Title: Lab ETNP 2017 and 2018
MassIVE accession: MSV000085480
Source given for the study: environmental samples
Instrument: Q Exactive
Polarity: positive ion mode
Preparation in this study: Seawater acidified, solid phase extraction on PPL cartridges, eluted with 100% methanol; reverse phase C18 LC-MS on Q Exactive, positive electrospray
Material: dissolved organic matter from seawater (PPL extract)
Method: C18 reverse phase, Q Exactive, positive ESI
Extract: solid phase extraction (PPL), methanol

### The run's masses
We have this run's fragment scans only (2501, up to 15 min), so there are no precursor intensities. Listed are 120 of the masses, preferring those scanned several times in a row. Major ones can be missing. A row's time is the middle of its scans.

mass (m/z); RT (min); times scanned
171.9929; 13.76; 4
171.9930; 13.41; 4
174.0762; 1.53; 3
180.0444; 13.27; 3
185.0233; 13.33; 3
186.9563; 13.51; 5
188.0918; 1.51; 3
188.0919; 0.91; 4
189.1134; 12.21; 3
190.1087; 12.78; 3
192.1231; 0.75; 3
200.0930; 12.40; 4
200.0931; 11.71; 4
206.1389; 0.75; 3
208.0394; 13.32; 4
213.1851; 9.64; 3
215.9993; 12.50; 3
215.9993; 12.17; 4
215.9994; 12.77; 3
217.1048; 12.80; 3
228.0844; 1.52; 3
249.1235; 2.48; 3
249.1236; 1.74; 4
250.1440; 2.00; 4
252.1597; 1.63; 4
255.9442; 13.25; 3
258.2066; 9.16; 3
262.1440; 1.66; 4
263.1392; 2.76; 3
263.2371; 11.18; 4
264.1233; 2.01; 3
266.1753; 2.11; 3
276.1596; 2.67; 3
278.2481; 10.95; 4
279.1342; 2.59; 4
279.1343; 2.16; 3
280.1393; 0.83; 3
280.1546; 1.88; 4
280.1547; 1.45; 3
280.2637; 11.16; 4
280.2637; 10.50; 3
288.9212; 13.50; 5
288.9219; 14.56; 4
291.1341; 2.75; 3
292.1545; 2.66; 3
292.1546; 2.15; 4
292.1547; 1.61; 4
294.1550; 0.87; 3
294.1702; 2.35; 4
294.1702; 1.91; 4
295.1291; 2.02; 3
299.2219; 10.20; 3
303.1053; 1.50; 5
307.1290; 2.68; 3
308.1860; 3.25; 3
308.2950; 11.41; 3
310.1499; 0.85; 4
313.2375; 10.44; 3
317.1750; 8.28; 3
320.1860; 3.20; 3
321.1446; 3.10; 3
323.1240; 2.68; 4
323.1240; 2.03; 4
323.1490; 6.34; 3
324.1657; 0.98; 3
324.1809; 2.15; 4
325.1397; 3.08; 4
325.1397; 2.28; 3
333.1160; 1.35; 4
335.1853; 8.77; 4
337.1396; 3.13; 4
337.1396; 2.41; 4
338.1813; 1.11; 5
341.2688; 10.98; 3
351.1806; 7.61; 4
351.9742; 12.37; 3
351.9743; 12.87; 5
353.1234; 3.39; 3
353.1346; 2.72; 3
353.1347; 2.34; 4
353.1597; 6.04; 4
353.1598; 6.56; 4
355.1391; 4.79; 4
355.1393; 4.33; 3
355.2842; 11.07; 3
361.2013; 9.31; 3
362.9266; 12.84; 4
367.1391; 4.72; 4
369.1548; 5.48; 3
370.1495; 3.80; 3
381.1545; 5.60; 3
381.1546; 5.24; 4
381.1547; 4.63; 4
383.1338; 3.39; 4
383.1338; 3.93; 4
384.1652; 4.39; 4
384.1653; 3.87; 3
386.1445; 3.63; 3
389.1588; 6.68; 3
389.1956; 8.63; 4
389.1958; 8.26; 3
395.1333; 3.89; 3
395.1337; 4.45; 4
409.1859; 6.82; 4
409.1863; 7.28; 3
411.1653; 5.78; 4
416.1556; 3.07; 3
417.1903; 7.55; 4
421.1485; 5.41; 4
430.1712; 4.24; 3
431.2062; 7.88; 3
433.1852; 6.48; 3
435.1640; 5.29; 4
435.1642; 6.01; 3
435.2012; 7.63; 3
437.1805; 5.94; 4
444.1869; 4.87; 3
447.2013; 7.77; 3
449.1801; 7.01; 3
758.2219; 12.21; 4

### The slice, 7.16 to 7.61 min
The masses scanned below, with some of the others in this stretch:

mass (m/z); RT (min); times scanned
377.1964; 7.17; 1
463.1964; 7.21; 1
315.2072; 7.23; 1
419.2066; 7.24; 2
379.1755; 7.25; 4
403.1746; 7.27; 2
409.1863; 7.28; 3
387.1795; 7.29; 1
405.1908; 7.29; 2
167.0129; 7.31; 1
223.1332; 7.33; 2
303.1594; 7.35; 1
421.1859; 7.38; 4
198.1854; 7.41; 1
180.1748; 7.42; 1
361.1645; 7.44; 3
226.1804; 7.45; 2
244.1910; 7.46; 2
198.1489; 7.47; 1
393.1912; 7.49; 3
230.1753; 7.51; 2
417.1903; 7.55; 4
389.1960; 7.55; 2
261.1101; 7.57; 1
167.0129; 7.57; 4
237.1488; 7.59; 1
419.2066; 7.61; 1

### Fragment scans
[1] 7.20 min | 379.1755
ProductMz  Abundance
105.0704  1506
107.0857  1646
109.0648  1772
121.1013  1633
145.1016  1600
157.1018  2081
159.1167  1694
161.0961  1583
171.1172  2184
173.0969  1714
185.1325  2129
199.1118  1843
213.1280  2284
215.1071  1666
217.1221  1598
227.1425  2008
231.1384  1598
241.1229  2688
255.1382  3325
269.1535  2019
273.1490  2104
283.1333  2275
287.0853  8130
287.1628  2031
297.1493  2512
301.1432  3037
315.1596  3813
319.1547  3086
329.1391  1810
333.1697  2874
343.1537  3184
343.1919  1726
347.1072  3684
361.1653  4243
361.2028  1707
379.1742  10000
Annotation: Likely formula C20H26O7 ([M+H]+, ion C20H27O7+).
Peak formulas, by exact mass:
105.0704 = C8H9+
107.0857 = C8H11+
109.0648 = C7H9O+
121.1013 = C9H13+
145.1016 = C11H13+
157.1018 = C12H13+
159.1167 = C12H15+
161.0961 = C11H13O+
171.1172 = C13H15+
173.0969 = C12H13O+
185.1325 = C14H17+
199.1118 = C14H15O+
213.1280 = C15H17O+
215.1071 = C14H15O2+
217.1221 = C14H17O2+
227.1425 = C16H19O+
231.1384 = C15H19O2+
241.1229 = C16H17O2+
255.1382 = C17H19O2+
269.1535 = C18H21O2+
273.1490 = C17H21O3+
283.1333 = C18H19O3+
297.1493 = C19H21O3+
301.1432 = C18H21O4+ loss of C2H6O3
315.1596 = C19H23O4+ loss of CH2O2 + H2O
319.1547 = C18H23O5+ loss of C2H4O2
329.1391 = C19H21O5+
333.1697 = C19H25O5+ loss of CH2O2
343.1537 = C20H23O5+ loss of 2 H2O
361.1653 = C20H25O6+ loss of H2O
379.1742 = C20H27O7+ (precursor)

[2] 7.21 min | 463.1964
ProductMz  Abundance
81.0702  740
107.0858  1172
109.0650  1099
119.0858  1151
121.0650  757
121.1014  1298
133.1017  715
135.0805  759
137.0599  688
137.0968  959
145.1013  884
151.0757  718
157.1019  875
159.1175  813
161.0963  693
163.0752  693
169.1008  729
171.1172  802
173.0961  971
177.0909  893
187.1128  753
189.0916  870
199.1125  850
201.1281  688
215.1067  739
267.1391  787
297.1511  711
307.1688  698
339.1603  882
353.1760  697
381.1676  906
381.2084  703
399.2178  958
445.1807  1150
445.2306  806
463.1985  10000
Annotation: Best ion formula, uncertain: C24H31O9+.
Peak formulas, by exact mass:
81.0702 = C6H9+
107.0858 = C8H11+
109.0650 = C7H9O+
119.0858 = C9H11+
121.0650 = C8H9O+
121.1014 = C9H13+
133.1017 = C10H13+
135.0805 = C9H11O+
137.0599 = C8H9O2+
137.0968 = C9H13O+
145.1013 = C11H13+
151.0757 = C9H11O2+
157.1019 = C12H13+
159.1175 = C12H15+
161.0963 = C11H13O+
163.0752 = C10H11O2+
169.1008 = C13H13+
171.1172 = C13H15+
173.0961 = C12H13O+
177.0909 = C11H13O2+
187.1128 = C13H15O+
189.0916 = C12H13O2+
199.1125 = C14H15O+
201.1281 = C14H17O+
215.1067 = C14H15O2+
267.1391 = C18H19O2+
307.1688 = C21H23O2+
339.1603 = C21H23O4+
353.1760 = C22H25O4+
463.1985 = C24H31O9+ (precursor)

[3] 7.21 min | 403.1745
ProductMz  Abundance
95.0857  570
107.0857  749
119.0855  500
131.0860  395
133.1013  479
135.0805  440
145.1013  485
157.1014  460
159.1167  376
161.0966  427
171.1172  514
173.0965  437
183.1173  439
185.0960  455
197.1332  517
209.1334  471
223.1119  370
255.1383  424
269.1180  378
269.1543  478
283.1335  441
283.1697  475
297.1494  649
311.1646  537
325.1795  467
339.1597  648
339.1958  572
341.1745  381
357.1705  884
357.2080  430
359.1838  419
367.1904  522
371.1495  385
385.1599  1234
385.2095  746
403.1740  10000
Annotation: Best ion formula, uncertain: C22H27O7+. This scan alone may not settle the call.
Peak formulas, by exact mass:
95.0857 = C7H11+
107.0857 = C8H11+
119.0855 = C9H11+
131.0860 = C10H11+
133.1013 = C10H13+
135.0805 = C9H11O+
145.1013 = C11H13+
157.1014 = C12H13+
159.1167 = C12H15+
161.0966 = C11H13O+
171.1172 = C13H15+
173.0965 = C12H13O+
183.1173 = C14H15+
185.0960 = C13H13O+
197.1332 = C15H17+
209.1334 = C16H17+
223.1119 = C16H15O+
255.1383 = C17H19O2+
269.1180 = C17H17O3+
269.1543 = C18H21O2+
283.1335 = C18H19O3+
283.1697 = C19H23O2+
297.1494 = C19H21O3+
311.1646 = C20H23O3+ loss of C2H4O4
325.1795 = C21H25O3+ loss of CH2O4
339.1597 = C21H23O4+ loss of CH2O2 + H2O
341.1745 = C21H25O4+ loss of CH2O3
357.1705 = C21H25O5+ loss of CH2O2
371.1495 = C21H23O6+ loss of CH4O
403.1740 = C22H27O7+ (precursor)

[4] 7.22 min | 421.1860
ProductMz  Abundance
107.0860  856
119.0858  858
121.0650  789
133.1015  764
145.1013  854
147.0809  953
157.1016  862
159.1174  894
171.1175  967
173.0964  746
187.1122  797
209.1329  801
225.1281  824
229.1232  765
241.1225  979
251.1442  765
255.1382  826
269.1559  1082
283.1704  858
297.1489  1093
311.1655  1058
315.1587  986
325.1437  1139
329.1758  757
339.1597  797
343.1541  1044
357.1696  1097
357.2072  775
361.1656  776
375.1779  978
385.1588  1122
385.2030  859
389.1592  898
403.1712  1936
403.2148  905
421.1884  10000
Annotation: Composition C22H29O8+; not identified further.
Peak formulas, by exact mass:
107.0860 = C8H11+
119.0858 = C9H11+
121.0650 = C8H9O+
133.1015 = C10H13+
145.1013 = C11H13+
147.0809 = C10H11O+
157.1016 = C12H13+
159.1174 = C12H15+
171.1175 = C13H15+
173.0964 = C12H13O+
187.1122 = C13H15O+
209.1329 = C16H17+
225.1281 = C16H17O+
229.1232 = C15H17O2+
241.1225 = C16H17O2+
251.1442 = C18H19O+
255.1382 = C17H19O2+
283.1704 = C19H23O2+
297.1489 = C19H21O3+
311.1655 = C20H23O3+
315.1587 = C19H23O4+
325.1437 = C20H21O4+
329.1758 = C20H25O4+ loss of C2H4O4
339.1597 = C21H23O4+
343.1541 = C20H23O5+ loss of C2H6O3
357.1696 = C21H25O5+ loss of CH2O2 + H2O
361.1656 = C20H25O6+ loss of C2H4O2
389.1592 = C21H25O7+ loss of CH4O
421.1884 = C22H29O8+ (precursor)

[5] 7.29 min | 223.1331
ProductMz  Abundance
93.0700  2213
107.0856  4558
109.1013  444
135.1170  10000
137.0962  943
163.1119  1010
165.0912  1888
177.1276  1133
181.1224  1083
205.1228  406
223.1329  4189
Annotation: Level 3: related to the [M+H-H2O]+ ion of Methyl dihydrojasmonate, cis-(+)-, CCCCCC1C(=O)CCC1CC(=O)OC, with +O -H2 (+13.9793 Da). (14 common, 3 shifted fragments) Ion formula C13H19O3+. The formula is firmer than the structure.
Peak formulas, by exact mass:
93.0700 = C7H9+
107.0856 = C8H11+
135.1170 = C10H15+ loss of C3H4O3
163.1119 = C11H15O+ loss of C2H4O2
177.1276 = C12H17O+ loss of CH2O2
181.1224 = C11H17O2+ loss of C2H2O
223.1329 = C13H19O3+ (precursor)

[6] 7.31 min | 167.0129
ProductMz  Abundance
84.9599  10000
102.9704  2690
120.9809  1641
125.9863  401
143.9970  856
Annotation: Likely inorganic or metal-containing ion.

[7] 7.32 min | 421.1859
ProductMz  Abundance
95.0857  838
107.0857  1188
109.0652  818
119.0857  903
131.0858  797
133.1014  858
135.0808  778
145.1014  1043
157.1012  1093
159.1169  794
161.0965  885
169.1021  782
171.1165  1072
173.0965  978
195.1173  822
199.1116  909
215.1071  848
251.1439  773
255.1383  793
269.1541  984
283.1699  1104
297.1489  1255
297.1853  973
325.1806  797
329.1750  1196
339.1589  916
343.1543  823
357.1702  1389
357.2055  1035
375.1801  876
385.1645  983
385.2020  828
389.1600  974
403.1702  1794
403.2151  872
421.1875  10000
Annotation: Likely formula C22H28O8 ([M+H]+, ion C22H29O8+).
Peak formulas, by exact mass:
95.0857 = C7H11+
107.0857 = C8H11+
109.0652 = C7H9O+
119.0857 = C9H11+
131.0858 = C10H11+
133.1014 = C10H13+
135.0808 = C9H11O+
145.1014 = C11H13+
157.1012 = C12H13+
159.1169 = C12H15+
161.0965 = C11H13O+
169.1021 = C13H13+
171.1165 = C13H15+
173.0965 = C12H13O+
195.1173 = C15H15+
199.1116 = C14H15O+
215.1071 = C14H15O2+
251.1439 = C18H19O+
255.1383 = C17H19O2+
269.1541 = C18H21O2+
283.1699 = C19H23O2+
297.1489 = C19H21O3+
297.1853 = C20H25O2+
325.1806 = C21H25O3+ loss of CH4O5
329.1750 = C20H25O4+ loss of C2H4O4
339.1589 = C21H23O4+
343.1543 = C20H23O5+ loss of C2H6O3
357.1702 = C21H25O5+ loss of CH2O2 + H2O
375.1801 = C21H27O6+ loss of CH2O2
385.1645 = C22H25O6+ loss of 2 H2O
389.1600 = C21H25O7+ loss of CH4O
421.1875 = C22H29O8+ (precursor)
Chance of each structure for C22H28O8 [M+H]+:
COC1=C(OC)C(=O)C2(C)C(C1)CC1OC(=O)CC3C(CO)=C(OC)C(=O)C2C13C: 9%
CC(=O)OC1C(=O)OC2CC3C(C)=CC(=O)C(O)C3(C)C3C4OCC23C1C(C)C4O (in silico): 5%
none of these: 86%

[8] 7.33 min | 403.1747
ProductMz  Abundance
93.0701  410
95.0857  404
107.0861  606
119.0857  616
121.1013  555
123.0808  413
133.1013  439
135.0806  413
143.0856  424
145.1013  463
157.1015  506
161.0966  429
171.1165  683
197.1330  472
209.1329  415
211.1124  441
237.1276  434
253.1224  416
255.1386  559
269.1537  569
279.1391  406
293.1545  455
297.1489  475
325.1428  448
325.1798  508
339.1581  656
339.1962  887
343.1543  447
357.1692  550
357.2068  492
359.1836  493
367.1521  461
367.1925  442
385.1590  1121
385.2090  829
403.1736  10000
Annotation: Best ion formula, uncertain: C22H27O7+. This scan alone may not settle the call.
Peak formulas, by exact mass:
93.0701 = C7H9+
95.0857 = C7H11+
107.0861 = C8H11+
119.0857 = C9H11+
121.1013 = C9H13+
123.0808 = C8H11O+
133.1013 = C10H13+
135.0806 = C9H11O+
143.0856 = C11H11+
145.1013 = C11H13+
157.1015 = C12H13+
161.0966 = C11H13O+
171.1165 = C13H15+
197.1330 = C15H17+
209.1329 = C16H17+
211.1124 = C15H15O+
237.1276 = C17H17O+
253.1224 = C17H17O2+
255.1386 = C17H19O2+
269.1537 = C18H21O2+
279.1391 = C19H19O2+
293.1545 = C20H21O2+
297.1489 = C19H21O3+
325.1798 = C21H25O3+ loss of CH2O4
343.1543 = C20H23O5+ loss of C2H4O2
357.1692 = C21H25O5+ loss of CH2O2
403.1736 = C22H27O7+ (precursor)

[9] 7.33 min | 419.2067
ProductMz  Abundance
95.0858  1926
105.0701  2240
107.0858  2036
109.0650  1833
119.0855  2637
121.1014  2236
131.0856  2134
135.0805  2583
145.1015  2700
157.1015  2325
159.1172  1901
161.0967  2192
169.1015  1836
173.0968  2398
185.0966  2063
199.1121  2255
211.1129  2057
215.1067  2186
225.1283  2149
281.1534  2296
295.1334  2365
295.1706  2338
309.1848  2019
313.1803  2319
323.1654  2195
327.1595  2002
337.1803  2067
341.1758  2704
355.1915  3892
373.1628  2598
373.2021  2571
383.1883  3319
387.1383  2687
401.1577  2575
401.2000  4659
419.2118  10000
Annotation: Best ion formula, uncertain: C23H31O7+.
Peak formulas, by exact mass:
95.0858 = C7H11+
105.0701 = C8H9+
107.0858 = C8H11+
109.0650 = C7H9O+
119.0855 = C9H11+
121.1014 = C9H13+
131.0856 = C10H11+
135.0805 = C9H11O+
145.1015 = C11H13+
157.1015 = C12H13+
159.1172 = C12H15+
161.0967 = C11H13O+
169.1015 = C13H13+
173.0968 = C12H13O+
185.0966 = C13H13O+
199.1121 = C14H15O+
211.1129 = C15H15O+
215.1067 = C14H15O2+
225.1283 = C16H17O+
281.1534 = C19H21O2+
295.1706 = C20H23O2+
309.1848 = C21H25O2+
313.1803 = C20H25O3+
323.1654 = C21H23O3+
327.1595 = C20H23O4+ loss of C3H8O3
337.1803 = C22H25O3+
341.1758 = C21H25O4+ loss of C2H6O3
355.1915 = C22H27O4+ loss of CH2O2 + H2O
373.2021 = C22H29O5+ loss of CH2O2
419.2118 = C23H31O7+ (precursor)

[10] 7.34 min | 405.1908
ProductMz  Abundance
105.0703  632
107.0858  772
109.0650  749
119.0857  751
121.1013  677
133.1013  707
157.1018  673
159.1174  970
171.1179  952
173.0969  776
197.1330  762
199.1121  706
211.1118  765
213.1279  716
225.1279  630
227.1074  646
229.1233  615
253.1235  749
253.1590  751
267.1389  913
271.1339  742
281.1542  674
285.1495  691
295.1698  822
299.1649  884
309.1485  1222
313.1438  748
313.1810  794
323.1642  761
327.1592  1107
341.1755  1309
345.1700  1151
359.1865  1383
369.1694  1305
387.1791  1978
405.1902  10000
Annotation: Likely formula C22H28O7 ([M+H]+, ion C22H29O7+).
Peak formulas, by exact mass:
105.0703 = C8H9+
107.0858 = C8H11+
109.0650 = C7H9O+
119.0857 = C9H11+
121.1013 = C9H13+
133.1013 = C10H13+
157.1018 = C12H13+
159.1174 = C12H15+
171.1179 = C13H15+
173.0969 = C12H13O+
197.1330 = C15H17+
199.1121 = C14H15O+
211.1118 = C15H15O+
213.1279 = C15H17O+
225.1279 = C16H17O+
227.1074 = C15H15O2+
229.1233 = C15H17O2+
253.1235 = C17H17O2+
253.1590 = C18H21O+
267.1389 = C18H19O2+
271.1339 = C17H19O3+
281.1542 = C19H21O2+
285.1495 = C18H21O3+
295.1698 = C20H23O2+
299.1649 = C19H23O3+
309.1485 = C20H21O3+
313.1438 = C19H21O4+ loss of C3H8O3
313.1810 = C20H25O3+ loss of C2H4O4
323.1642 = C21H23O3+
327.1592 = C20H23O4+ loss of C2H6O3
341.1755 = C21H25O4+ loss of CH2O2 + H2O
345.1700 = C20H25O5+ loss of C2H4O2
359.1865 = C21H27O5+ loss of CH2O2
369.1694 = C22H25O5+ loss of 2 H2O
405.1902 = C22H29O7+ (precursor)

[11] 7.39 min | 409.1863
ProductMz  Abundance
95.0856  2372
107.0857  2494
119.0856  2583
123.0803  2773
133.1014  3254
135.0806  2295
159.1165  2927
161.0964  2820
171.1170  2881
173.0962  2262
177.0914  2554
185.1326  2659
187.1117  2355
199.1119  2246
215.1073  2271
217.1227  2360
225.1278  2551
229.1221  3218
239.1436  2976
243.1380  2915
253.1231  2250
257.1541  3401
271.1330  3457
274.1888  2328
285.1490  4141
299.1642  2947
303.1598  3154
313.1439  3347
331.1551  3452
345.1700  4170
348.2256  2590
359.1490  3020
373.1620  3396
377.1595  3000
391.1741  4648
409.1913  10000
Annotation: Probably not a sample metabolite as such: calcium adduct ion, CaC17H36NO5Cl+.

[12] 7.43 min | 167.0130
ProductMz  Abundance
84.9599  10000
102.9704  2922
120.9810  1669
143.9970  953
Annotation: Likely inorganic or metal-containing ion.

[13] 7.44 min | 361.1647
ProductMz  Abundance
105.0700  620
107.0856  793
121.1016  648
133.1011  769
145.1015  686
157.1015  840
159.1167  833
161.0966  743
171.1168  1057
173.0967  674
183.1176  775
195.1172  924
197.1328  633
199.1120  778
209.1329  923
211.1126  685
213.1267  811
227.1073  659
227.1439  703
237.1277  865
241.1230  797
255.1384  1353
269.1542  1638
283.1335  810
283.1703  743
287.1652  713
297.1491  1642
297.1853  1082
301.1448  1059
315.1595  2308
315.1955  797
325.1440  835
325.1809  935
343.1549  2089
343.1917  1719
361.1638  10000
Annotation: Likely formula C20H24O6 ([M+H]+, ion C20H25O6+).
Peak formulas, by exact mass:
105.0700 = C8H9+
107.0856 = C8H11+
121.1016 = C9H13+
133.1011 = C10H13+
145.1015 = C11H13+
157.1015 = C12H13+
159.1167 = C12H15+
161.0966 = C11H13O+
171.1168 = C13H15+
173.0967 = C12H13O+
183.1176 = C14H15+
195.1172 = C15H15+
197.1328 = C15H17+
199.1120 = C14H15O+
209.1329 = C16H17+
211.1126 = C15H15O+
213.1267 = C15H17O+
227.1073 = C15H15O2+
227.1439 = C16H19O+
237.1277 = C17H17O+
241.1230 = C16H17O2+
255.1384 = C17H19O2+
269.1542 = C18H21O2+ loss of C2H4O4
283.1335 = C18H19O3+ loss of C2H6O3
283.1703 = C19H23O2+ loss of CH2O4
287.1652 = C18H23O3+ loss of C2H2O3
297.1491 = C19H21O3+ loss of CH2O2 + H2O
315.1595 = C19H23O4+ loss of CH2O2
325.1440 = C20H21O4+ loss of 2 H2O
343.1549 = C20H23O5+ loss of H2O
361.1638 = C20H25O6+ (precursor)

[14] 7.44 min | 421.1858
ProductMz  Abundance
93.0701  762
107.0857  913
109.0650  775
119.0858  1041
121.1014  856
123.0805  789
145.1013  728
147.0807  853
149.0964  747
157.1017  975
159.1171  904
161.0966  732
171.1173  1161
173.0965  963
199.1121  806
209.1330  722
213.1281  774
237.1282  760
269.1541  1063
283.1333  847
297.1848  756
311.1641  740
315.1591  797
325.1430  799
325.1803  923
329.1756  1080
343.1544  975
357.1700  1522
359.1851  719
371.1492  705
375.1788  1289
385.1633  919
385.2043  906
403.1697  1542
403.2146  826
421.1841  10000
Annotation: Likely formula C22H28O8 ([M+H]+, ion C22H29O8+).
Peak formulas, by exact mass:
93.0701 = C7H9+
107.0857 = C8H11+
109.0650 = C7H9O+
119.0858 = C9H11+
121.1014 = C9H13+
123.0805 = C8H11O+
145.1013 = C11H13+
147.0807 = C10H11O+
149.0964 = C10H13O+
157.1017 = C12H13+
159.1171 = C12H15+
161.0966 = C11H13O+
171.1173 = C13H15+
173.0965 = C12H13O+
199.1121 = C14H15O+
209.1330 = C16H17+
213.1281 = C15H17O+
237.1282 = C17H17O+
269.1541 = C18H21O2+
283.1333 = C18H19O3+
297.1848 = C20H25O2+
311.1641 = C20H23O3+
315.1591 = C19H23O4+
325.1430 = C20H21O4+
325.1803 = C21H25O3+ loss of CH4O5
329.1756 = C20H25O4+ loss of C2H4O4
343.1544 = C20H23O5+ loss of C2H6O3
357.1700 = C21H25O5+ loss of CH2O2 + H2O
359.1851 = C21H27O5+ loss of CH2O3
371.1492 = C21H23O6+
421.1841 = C22H29O8+ (precursor)

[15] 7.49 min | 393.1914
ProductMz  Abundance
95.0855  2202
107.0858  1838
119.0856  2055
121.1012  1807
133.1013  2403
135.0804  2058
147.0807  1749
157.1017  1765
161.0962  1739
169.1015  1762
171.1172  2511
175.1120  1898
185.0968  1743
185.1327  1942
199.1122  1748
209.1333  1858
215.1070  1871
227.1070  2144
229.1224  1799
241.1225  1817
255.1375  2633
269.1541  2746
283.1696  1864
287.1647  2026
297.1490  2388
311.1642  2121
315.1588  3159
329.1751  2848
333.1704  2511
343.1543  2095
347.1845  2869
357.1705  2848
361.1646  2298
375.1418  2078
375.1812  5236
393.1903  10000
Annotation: Likely formula C21H28O7 ([M+H]+, ion C21H29O7+).
Peak formulas, by exact mass:
95.0855 = C7H11+
107.0858 = C8H11+
119.0856 = C9H11+
121.1012 = C9H13+
133.1013 = C10H13+
135.0804 = C9H11O+
147.0807 = C10H11O+
157.1017 = C12H13+
161.0962 = C11H13O+
169.1015 = C13H13+
171.1172 = C13H15+
175.1120 = C12H15O+
185.0968 = C13H13O+
185.1327 = C14H17+
199.1122 = C14H15O+
209.1333 = C16H17+
215.1070 = C14H15O2+
227.1070 = C15H15O2+
229.1224 = C15H17O2+
241.1225 = C16H17O2+
255.1375 = C17H19O2+
269.1541 = C18H21O2+
283.1696 = C19H23O2+
287.1647 = C18H23O3+
297.1490 = C19H21O3+
311.1642 = C20H23O3+
315.1588 = C19H23O4+ loss of C2H6O3
329.1751 = C20H25O4+ loss of CH2O2 + H2O
333.1704 = C19H25O5+ loss of C2H4O2
343.1543 = C20H23O5+
357.1705 = C21H25O5+ loss of 2 H2O
361.1646 = C20H25O6+ loss of CH4O
375.1812 = C21H27O6+ loss of H2O
393.1903 = C21H29O7+ (precursor)

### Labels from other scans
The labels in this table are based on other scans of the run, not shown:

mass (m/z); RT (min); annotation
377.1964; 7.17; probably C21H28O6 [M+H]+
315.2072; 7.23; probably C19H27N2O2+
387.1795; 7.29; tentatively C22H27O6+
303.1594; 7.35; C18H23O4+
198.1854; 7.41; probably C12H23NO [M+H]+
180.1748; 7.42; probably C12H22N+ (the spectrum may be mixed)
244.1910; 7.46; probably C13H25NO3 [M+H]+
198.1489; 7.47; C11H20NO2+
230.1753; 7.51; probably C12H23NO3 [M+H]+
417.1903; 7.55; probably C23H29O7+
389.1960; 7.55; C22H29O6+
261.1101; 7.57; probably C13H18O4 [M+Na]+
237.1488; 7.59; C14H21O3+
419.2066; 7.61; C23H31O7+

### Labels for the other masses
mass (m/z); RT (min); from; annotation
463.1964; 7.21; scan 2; tentatively C24H31O9+
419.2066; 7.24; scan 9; tentatively C23H31O7+
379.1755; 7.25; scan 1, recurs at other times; probably C20H26O7 [M+H]+ (perhaps background, or a peak's tail)
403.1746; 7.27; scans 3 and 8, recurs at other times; tentatively C22H27O7+ (perhaps background, or a peak's tail)
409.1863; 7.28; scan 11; probably a calcium adduct ion
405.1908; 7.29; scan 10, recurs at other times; probably C22H28O7 [M+H]+ (perhaps background, or a peak's tail)
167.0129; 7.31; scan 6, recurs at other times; probably an inorganic or metal-containing ion (perhaps background, or a peak's tail)
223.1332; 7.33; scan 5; C13H19O3+
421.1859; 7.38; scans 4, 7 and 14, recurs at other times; probably C22H28O8 [M+H]+ (perhaps background, or a peak's tail)
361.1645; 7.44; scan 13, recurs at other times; probably C20H24O6 [M+H]+ (perhaps background, or a peak's tail)
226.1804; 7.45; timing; probably [M+H-H2O]+ of the molecule that gives 244.1910 (C13H25NO3)
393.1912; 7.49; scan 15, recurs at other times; probably C21H28O7 [M+H]+ (perhaps background, or a peak's tail)
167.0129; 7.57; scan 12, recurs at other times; probably an inorganic or metal-containing ion (perhaps background, or a peak's tail)

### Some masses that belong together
- At 7.46 min, 2 masses probably come from one molecule, C13H25NO3: 244.1910 [M+H]+ and 226.1804 [M+H-H2O]+.